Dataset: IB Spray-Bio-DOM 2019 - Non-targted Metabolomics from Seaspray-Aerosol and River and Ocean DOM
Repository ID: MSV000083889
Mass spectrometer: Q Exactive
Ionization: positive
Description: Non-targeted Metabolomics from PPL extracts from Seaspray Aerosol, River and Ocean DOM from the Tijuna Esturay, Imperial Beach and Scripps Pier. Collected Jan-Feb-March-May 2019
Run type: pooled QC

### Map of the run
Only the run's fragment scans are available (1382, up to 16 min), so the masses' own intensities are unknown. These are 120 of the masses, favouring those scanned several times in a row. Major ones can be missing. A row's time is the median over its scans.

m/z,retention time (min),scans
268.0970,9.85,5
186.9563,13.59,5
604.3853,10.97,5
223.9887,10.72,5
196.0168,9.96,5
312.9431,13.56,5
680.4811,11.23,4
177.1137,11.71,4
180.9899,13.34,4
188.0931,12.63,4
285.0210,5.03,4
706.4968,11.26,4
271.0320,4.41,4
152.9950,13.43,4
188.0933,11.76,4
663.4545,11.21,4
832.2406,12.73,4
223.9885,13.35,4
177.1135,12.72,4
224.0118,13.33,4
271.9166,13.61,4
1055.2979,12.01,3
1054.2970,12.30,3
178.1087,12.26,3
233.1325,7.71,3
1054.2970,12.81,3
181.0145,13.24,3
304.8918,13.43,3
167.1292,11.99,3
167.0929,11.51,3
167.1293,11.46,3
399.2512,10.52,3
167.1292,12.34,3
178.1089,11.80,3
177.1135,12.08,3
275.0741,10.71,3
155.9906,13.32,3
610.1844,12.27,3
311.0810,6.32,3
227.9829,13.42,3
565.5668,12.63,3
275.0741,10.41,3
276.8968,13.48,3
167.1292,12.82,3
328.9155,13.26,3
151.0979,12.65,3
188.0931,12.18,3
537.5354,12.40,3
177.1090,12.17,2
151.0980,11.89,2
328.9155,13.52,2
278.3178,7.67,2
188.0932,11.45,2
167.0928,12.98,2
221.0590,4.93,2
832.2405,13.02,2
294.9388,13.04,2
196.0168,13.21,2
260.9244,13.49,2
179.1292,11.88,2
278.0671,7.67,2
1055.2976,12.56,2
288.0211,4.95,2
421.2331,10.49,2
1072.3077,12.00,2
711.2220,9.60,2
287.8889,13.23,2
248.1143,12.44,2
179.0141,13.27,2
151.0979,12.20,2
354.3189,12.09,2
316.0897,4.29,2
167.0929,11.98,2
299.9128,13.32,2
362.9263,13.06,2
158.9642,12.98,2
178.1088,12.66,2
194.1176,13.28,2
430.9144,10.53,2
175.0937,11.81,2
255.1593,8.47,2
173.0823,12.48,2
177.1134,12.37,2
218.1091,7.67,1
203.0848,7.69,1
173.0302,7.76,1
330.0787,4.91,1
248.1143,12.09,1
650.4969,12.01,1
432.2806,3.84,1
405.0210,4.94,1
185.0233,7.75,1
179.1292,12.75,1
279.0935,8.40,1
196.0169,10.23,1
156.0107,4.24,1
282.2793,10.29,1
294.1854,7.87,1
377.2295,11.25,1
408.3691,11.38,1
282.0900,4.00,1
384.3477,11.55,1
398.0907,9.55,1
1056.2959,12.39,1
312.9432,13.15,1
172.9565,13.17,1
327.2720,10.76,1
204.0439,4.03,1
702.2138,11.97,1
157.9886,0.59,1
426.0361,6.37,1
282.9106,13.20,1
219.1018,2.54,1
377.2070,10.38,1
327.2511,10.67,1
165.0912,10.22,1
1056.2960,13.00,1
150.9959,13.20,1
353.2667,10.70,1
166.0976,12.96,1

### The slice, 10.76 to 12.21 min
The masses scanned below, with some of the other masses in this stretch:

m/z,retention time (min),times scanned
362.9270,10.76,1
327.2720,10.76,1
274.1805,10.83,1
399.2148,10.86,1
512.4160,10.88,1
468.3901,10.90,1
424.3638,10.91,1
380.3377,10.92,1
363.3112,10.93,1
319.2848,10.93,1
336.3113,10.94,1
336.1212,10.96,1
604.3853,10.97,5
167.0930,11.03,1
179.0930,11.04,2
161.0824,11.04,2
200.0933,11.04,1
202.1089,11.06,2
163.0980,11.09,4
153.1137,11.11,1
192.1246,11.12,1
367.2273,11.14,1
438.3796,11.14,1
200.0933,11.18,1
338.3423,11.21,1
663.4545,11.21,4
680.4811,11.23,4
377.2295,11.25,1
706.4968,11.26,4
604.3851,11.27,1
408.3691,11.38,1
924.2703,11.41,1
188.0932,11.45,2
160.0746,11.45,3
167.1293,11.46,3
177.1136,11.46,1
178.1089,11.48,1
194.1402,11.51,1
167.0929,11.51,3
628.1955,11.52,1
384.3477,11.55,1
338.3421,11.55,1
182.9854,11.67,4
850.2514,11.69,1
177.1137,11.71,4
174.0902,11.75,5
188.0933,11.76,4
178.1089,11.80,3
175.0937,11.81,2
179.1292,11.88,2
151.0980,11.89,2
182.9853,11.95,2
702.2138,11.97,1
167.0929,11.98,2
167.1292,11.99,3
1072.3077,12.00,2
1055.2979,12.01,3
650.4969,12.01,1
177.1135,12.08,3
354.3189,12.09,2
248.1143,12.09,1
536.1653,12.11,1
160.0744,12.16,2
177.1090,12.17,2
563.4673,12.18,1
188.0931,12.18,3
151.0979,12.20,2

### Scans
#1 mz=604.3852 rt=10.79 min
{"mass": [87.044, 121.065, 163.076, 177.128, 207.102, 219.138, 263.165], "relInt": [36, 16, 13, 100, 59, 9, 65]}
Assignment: Fragments: 263.165 C16H23O3+, 177.128 C12H17O+. [M+NH4]+ of C34H50O8, probably Cc1cc(CCC(=O)OCCOCCOCCOC(=O)CCc2cc(C)c(O)c(C(C)(C)C)c2)cc(C(C)(C)C)c1O.
Candidates for C34H50O8 [M+NH4]+, with the chance of each:
Cc1cc(CCC(=O)OCCOCCOCCOC(=O)CCc2cc(C)c(O)c(C(C)(C)C)c2)cc(C(C)(C)C)c1O: 0.85
other: 0.15

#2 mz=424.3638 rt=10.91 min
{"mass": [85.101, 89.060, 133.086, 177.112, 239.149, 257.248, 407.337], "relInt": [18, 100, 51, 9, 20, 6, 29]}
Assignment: Neutral losses: NH3 to 407.337. Fragments: 407.337 C22H47O6+, 239.149 C10H23O6+, 85.101 C6H13+. Likely Laureth-5, CCCCCCCCCCCCOCCOCCOCCOCCOCCO or a close isomer (C22H46O6, [M+NH4]+).

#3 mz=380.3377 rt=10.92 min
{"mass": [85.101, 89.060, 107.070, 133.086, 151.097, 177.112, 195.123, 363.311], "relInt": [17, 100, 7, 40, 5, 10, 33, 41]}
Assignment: Neutral losses: NH3 to 363.311. Fragments: 363.311 C20H43O5+, 195.123 C8H19O5+, 151.097 C6H15O4+, 107.070 C4H11O3+, 85.101 C6H13+. Likely 3,6,9,12-Tetraoxatetracosan-1-ol, CCCCCCCCCCCCOCCOCCOCCOCCO or a close isomer (C20H42O5, [M+NH4]+).

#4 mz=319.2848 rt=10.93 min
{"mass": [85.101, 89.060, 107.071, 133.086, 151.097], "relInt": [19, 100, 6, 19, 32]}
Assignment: Peaks explained: 151.097 C6H15O4+, 107.071 C4H11O3+, 85.101 C6H13+. Level 2: Triethylene Glycol Monododecyl Ether | C18H38O4 | [M+H]+ | CCCCCCCCCCCCOCCOCCOCCO Branching and double-bond position are not determined by this spectrum.

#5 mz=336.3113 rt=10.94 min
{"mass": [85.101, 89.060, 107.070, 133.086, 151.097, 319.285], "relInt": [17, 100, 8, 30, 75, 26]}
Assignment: Comes out with scan 4, and the two masses fit one molecule, C18H38O4, as [M+H]+ there and [M+NH4]+ here. Neutral losses: NH3 to 319.285. Peaks explained: 319.285 C18H39O4+, 151.097 C6H15O4+, 85.101 C6H13+. Likely Triethylene Glycol Monododecyl Ether, CCCCCCCCCCCCOCCOCCOCCO or a close isomer (C18H38O4, [M+NH4]+). Class: Organooxygen compounds.

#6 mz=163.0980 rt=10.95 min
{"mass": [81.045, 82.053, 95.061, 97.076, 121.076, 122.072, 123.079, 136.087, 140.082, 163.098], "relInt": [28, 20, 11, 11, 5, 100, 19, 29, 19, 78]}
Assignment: Fragments: 136.087 C7H10N3+, 122.072 C6H8N3+. Composition C8H11N4+; not identified further.

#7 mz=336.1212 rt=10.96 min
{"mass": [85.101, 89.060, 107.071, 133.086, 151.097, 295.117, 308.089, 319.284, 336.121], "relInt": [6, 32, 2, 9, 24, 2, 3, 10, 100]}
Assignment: [M+Na]+ of C18H19NO4; best candidate, uncertain: Coumarin 314, CCOC(=O)c1cc2cc3c4c(c2oc1=O)CCCN4CCC3.
Candidates for C18H19NO4 [M+Na]+, with the chance of each:
Coumarin 314, CCOC(=O)c1cc2cc3c4c(c2oc1=O)CCCN4CCC3: 0.62
other: 0.38

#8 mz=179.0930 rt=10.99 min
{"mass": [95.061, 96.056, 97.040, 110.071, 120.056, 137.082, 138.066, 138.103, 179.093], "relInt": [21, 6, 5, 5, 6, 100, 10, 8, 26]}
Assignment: Peaks explained: 138.066 C6H8N3O+, 137.082 C6H9N4+, 95.061 C5H7N2+. Composition C8H11N4O+; not identified further.

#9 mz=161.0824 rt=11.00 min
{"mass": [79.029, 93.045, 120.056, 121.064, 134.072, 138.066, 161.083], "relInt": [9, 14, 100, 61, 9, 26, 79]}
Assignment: Assigned product ions: 134.072 C7H8N3+, 120.056 C6H6N3+, 93.045 C5H5N2+, 79.029 C4H3N2+. Composition C8H9N4+; not identified further.

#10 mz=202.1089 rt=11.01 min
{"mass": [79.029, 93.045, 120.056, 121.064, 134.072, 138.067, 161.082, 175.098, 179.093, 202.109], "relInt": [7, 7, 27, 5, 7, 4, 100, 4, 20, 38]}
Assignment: Composition C10H12N5+; not identified further.

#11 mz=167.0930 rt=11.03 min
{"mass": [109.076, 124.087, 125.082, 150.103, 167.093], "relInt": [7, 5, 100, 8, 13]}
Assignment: Fragments: 125.082 C5H9N4+, 124.087 C6H10N3+, 109.076 C6H9N2+. Likely formula C7H10N4O ([M+H]+, ion C7H11N4O+). Class: Organonitrogen compounds.
Candidates for C7H10N4O [M+H]+, with the chance of each:
CC(=O)Nc1nc(C)nc(C)n1 (in silico): 0.06
CC(=O)Nc1nnc(C)c(C)n1 (in silico): 0.05
N-[6-(methylamino)pyrimidin-4-yl]acetamide, CNc1cc(NC(C)=O)ncn1: 0.04
other: 0.85

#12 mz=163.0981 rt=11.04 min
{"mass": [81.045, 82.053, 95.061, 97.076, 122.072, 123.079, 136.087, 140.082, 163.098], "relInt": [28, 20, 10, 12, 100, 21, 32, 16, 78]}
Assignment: Peaks explained: 136.087 C7H10N3+, 122.072 C6H8N3+, 97.076 C5H9N2+, 95.061 C5H7N2+, 81.045 C4H5N2+. Composition C8H11N4+; not identified further.

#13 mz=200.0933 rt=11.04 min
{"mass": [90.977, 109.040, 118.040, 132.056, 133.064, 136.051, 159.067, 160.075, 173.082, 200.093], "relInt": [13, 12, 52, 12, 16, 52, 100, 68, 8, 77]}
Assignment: Assigned ions: 173.082 C9H9N4+, 159.067 C8H7N4+, 132.056 C7H6N3+, 118.040 C6H4N3+. Composition C10H10N5+; not identified further.

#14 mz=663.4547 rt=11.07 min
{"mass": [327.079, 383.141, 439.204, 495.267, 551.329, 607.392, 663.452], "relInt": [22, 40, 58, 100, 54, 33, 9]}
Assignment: Assigned ions: 551.329 C34H48O4P+, 495.267 C30H40O4P+, 439.204 C26H32O4P+. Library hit: Tris(2,4-di-tert-butylphenyl)phosphate; C42H63O4P; [M+H]+; CC(C)(C)c1ccc(OP(=O)(Oc2ccc(C(C)(C)C)cc2C(C)(C)C)Oc2ccc(C(C)(C)C)cc2C(C)(C)C)c(C(C)(C)C)c1.

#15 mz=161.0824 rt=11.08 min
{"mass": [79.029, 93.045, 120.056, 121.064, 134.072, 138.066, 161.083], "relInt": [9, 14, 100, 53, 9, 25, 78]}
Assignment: Fragment formulas: 120.056 C6H6N3+, 93.045 C5H5N2+. Composition C8H9N4+; not identified further.

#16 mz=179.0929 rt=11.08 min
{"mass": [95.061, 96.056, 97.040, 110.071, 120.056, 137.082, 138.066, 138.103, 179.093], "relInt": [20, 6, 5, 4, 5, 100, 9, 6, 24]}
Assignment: Assigned ions: 137.082 C6H9N4+, 95.061 C5H7N2+. Composition C8H11N4O+; not identified further.

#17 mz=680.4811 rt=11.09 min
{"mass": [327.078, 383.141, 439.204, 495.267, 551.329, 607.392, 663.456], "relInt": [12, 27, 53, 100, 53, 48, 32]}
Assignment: Comes out with scan 14, and together they fit one molecule, C42H63O4P, as [M+H]+ there and [M+NH4]+ here. Neutral losses: NH3 to 663.456. Assigned product ions: 607.392 C38H56O4P+, 551.329 C34H48O4P+, 495.267 C30H40O4P+, 439.204 C26H32O4P+. [M+NH4]+ of C42H63O4P, probably Tris(2,4-di-tert-butylphenyl)phosphate, CC(C)(C)c1ccc(OP(=O)(Oc2ccc(C(C)(C)C)cc2C(C)(C)C)Oc2ccc(C(C)(C)C)cc2C(C)(C)C)c(C(C)(C)C)c1.
Candidates for C42H63O4P [M+NH4]+, with the chance of each:
Tris(2,4-di-tert-butylphenyl)phosphate, CC(C)(C)c1ccc(OP(=O)(Oc2ccc(C(C)(C)C)cc2C(C)(C)C)Oc2ccc(C(C)(C)C)cc2C(C)(C)C)c(C(C)(C)C)c1: 0.84
other: 0.16

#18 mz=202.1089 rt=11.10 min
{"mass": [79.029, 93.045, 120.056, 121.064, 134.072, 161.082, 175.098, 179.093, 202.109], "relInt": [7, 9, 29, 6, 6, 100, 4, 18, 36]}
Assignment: Assigned product ions: 161.082 C8H9N4+, 120.056 C6H6N3+, 93.045 C5H5N2+. Composition C10H12N5+; not identified further.

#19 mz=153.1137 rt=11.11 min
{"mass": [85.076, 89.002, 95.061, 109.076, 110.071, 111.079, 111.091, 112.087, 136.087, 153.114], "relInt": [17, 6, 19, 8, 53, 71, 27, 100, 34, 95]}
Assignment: Fragments: 136.087 C7H10N3+, 112.087 C5H10N3+, 110.071 C5H8N3+. Composition C7H13N4+; not identified further.

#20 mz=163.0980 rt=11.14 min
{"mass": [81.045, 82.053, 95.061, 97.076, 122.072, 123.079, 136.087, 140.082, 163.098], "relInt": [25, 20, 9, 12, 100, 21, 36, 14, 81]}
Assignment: Peaks explained: 136.087 C7H10N3+, 122.072 C6H8N3+, 81.045 C4H5N2+. Composition C8H11N4+; not identified further.

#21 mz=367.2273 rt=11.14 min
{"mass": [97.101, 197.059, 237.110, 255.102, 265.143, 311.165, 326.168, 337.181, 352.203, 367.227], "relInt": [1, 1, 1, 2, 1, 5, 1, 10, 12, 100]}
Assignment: Neutral losses: C4H8 to 311.165. Composition C24H31O3+; not identified further. A better scan would help confirm this.

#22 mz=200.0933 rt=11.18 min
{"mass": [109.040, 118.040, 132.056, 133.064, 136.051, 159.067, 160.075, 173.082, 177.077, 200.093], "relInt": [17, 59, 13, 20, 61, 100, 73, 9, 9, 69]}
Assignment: Fragment formulas: 173.082 C9H9N4+, 159.067 C8H7N4+, 132.056 C7H6N3+, 118.040 C6H4N3+. Composition C10H10N5+; not identified further.

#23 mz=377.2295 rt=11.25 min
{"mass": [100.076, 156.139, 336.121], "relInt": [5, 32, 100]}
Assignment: Formula: undetermined. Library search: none.

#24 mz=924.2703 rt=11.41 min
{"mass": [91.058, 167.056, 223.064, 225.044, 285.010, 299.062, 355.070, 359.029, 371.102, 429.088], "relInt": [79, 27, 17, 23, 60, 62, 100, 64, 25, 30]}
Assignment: Reads as siloxane background ion.

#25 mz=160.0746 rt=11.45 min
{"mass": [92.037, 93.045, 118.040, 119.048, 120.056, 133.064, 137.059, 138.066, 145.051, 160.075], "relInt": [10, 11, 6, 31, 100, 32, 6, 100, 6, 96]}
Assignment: Neutral losses: HCN to 133.064. Formula: undetermined. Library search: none.

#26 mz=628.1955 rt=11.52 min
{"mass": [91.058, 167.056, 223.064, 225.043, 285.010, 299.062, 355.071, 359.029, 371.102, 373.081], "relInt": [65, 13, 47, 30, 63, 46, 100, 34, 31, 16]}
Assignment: Reads as siloxane background ion.

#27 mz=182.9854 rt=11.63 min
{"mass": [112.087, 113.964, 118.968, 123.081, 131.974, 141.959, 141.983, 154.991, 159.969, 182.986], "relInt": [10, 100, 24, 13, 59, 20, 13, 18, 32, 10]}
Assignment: Reads as inorganic or metal-containing ion. A better scan would help confirm this.

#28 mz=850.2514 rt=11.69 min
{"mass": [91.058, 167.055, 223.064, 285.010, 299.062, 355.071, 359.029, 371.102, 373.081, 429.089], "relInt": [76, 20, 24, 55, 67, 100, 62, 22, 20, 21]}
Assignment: Reads as siloxane background ion.

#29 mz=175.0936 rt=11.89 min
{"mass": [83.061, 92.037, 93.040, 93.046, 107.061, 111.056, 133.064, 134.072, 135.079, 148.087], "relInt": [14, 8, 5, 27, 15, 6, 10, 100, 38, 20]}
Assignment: Formula: undetermined. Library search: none.

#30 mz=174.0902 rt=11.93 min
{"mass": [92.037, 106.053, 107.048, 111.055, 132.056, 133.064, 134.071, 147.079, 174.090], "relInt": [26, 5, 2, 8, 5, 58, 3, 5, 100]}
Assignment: Formula: undetermined. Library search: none.

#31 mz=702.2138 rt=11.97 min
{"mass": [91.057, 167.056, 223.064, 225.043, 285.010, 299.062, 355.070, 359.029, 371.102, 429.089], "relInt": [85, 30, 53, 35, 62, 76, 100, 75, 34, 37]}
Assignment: Reads as siloxane background ion.

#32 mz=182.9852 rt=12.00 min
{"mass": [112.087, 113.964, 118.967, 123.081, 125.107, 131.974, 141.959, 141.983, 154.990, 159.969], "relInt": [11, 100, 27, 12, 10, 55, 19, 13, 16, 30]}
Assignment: Neutral losses: CO to 154.990. Formula: undetermined. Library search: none.

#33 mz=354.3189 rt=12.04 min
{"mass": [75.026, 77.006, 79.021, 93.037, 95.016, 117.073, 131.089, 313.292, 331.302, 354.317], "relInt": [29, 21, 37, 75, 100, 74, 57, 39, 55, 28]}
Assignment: Formula: undetermined. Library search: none.

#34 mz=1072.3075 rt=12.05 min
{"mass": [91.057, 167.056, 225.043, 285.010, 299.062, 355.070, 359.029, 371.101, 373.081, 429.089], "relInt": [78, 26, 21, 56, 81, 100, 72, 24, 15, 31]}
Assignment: Reads as siloxane background ion.

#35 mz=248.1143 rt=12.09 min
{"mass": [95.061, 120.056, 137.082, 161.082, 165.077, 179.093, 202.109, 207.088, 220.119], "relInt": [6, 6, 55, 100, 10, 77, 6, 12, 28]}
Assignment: Neutral losses: CO to 220.119. Ion formula probably C11H14N5O2+.

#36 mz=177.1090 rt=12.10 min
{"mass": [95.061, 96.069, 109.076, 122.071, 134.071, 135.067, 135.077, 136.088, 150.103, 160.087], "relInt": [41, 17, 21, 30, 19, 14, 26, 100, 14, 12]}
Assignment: Formula: undetermined. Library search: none.

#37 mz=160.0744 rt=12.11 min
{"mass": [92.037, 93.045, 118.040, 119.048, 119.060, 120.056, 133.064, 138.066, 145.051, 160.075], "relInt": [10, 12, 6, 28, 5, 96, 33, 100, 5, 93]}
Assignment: Neutral losses: HCN to 133.064. Formula: undetermined. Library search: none.

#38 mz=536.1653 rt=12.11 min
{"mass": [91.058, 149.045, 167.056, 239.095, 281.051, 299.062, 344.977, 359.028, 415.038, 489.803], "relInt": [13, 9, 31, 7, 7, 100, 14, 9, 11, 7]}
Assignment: Reads as siloxane background ion.

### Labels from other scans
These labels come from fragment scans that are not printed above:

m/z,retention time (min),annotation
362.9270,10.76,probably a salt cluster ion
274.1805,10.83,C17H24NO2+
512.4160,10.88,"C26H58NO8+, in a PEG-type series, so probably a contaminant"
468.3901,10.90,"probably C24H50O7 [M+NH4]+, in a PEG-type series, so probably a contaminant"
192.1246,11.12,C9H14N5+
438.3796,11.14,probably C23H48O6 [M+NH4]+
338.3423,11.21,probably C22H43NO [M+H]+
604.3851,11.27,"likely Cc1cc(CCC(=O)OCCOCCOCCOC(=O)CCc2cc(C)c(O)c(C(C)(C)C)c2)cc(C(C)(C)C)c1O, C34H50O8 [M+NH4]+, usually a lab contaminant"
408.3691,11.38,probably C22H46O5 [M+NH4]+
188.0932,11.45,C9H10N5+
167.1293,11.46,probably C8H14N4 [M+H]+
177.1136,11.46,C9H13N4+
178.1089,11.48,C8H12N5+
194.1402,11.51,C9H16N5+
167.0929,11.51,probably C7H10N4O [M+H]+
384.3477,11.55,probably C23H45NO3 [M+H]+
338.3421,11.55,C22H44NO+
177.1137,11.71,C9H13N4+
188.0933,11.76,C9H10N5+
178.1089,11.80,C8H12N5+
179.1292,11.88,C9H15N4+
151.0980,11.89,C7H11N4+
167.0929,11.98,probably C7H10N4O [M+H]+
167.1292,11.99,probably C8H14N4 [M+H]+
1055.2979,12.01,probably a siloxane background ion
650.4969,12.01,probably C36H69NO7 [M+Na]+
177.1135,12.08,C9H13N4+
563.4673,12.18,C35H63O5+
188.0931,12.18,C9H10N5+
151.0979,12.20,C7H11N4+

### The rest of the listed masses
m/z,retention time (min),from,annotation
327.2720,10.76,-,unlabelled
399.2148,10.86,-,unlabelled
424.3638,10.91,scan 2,"likely Laureth-5 or an isomer, C22H46O6 [M+NH4]+, usually a lab contaminant"
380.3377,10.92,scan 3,"likely 3,6,9,12-Tetraoxatetracosan-1-ol or an isomer, C20H42O5 [M+NH4]+, usually a lab contaminant"
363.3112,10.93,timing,"probably [M+H]+ of the molecule that gives 380.3377 (likely 3,6,9,12-Tetraoxatetracosan-1-ol or an isomer), usually a lab contaminant"
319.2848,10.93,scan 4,"putatively Triethylene Glycol Monododecyl Ether or an isomer, C18H38O4 [M+H]+, usually a lab contaminant"
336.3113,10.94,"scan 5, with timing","probably [M+NH4]+ of the molecule that gives 319.2848 (putatively Triethylene Glycol Monododecyl Ether or an isomer), usually a lab contaminant"
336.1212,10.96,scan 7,"tentatively Coumarin 314, C18H19NO4 [M+Na]+, usually a lab contaminant"
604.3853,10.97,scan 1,"likely Cc1cc(CCC(=O)OCCOCCOCCOC(=O)CCc2cc(C)c(O)c(C(C)(C)C)c2)cc(C(C)(C)C)c1O, C34H50O8 [M+NH4]+, usually a lab contaminant"
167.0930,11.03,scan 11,probably C7H10N4O [M+H]+
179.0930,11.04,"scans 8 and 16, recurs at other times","C8H11N4O+ (perhaps background, or a peak's tail)"
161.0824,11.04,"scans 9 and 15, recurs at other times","C8H9N4+ (perhaps background, or a peak's tail)"
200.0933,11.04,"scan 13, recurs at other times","C10H10N5+ (perhaps background, or a peak's tail)"
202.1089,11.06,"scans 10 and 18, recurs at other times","C10H12N5+ (perhaps background, or a peak's tail)"
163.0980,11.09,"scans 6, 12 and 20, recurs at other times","C8H11N4+ (perhaps background, or a peak's tail)"
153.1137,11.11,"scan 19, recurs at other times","C7H13N4+ (perhaps background, or a peak's tail)"
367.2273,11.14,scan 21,probably C24H31O3+
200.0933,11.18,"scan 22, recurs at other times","C10H10N5+ (perhaps background, or a peak's tail)"
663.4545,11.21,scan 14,"putatively Tris(2,4-di-tert-butylphenyl)phosphate, C42H63O4P [M+H]+, usually a lab contaminant"
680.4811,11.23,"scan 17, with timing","probably [M+NH4]+ of the molecule that gives 663.4545 (putatively Tris(2,4-di-tert-butylphenyl)phosphate), usually a lab contaminant"
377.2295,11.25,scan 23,unlabelled
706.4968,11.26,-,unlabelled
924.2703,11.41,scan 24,probably a siloxane background ion
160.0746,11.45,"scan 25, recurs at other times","unlabelled (perhaps background, or a peak's tail)"
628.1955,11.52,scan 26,probably a siloxane background ion
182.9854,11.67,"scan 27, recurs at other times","probably an inorganic or metal-containing ion (perhaps background, or a peak's tail)"
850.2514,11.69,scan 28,probably a siloxane background ion
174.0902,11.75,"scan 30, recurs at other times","unlabelled (perhaps background, or a peak's tail)"
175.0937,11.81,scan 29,unlabelled
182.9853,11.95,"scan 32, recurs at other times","unlabelled (perhaps background, or a peak's tail)"
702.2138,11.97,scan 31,probably a siloxane background ion
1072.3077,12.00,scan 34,probably a siloxane background ion
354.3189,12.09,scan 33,unlabelled
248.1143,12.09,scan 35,tentatively C11H14N5O2+
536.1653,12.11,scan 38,probably a siloxane background ion
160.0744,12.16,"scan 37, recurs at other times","unlabelled (perhaps background, or a peak's tail)"
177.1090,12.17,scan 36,unlabelled

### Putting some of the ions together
- At 10.92 min, 2 masses probably come from one molecule, likely 3,6,9,12-Tetraoxatetracosan-1-ol or an isomer (C20H42O5), usually a lab contaminant: 380.3377 [M+NH4]+ and 363.3112 [M+H]+.
- At 10.93 min, 2 masses probably come from one molecule, putatively Triethylene Glycol Monododecyl Ether or an isomer (C18H38O4), usually a lab contaminant: 319.2848 [M+H]+ and 336.3113 [M+NH4]+.
- At 11.21 min, 2 masses probably come from one molecule, putatively Tris(2,4-di-tert-butylphenyl)phosphate (C42H63O4P), usually a lab contaminant: 663.4545 [M+H]+ and 680.4811 [M+NH4]+.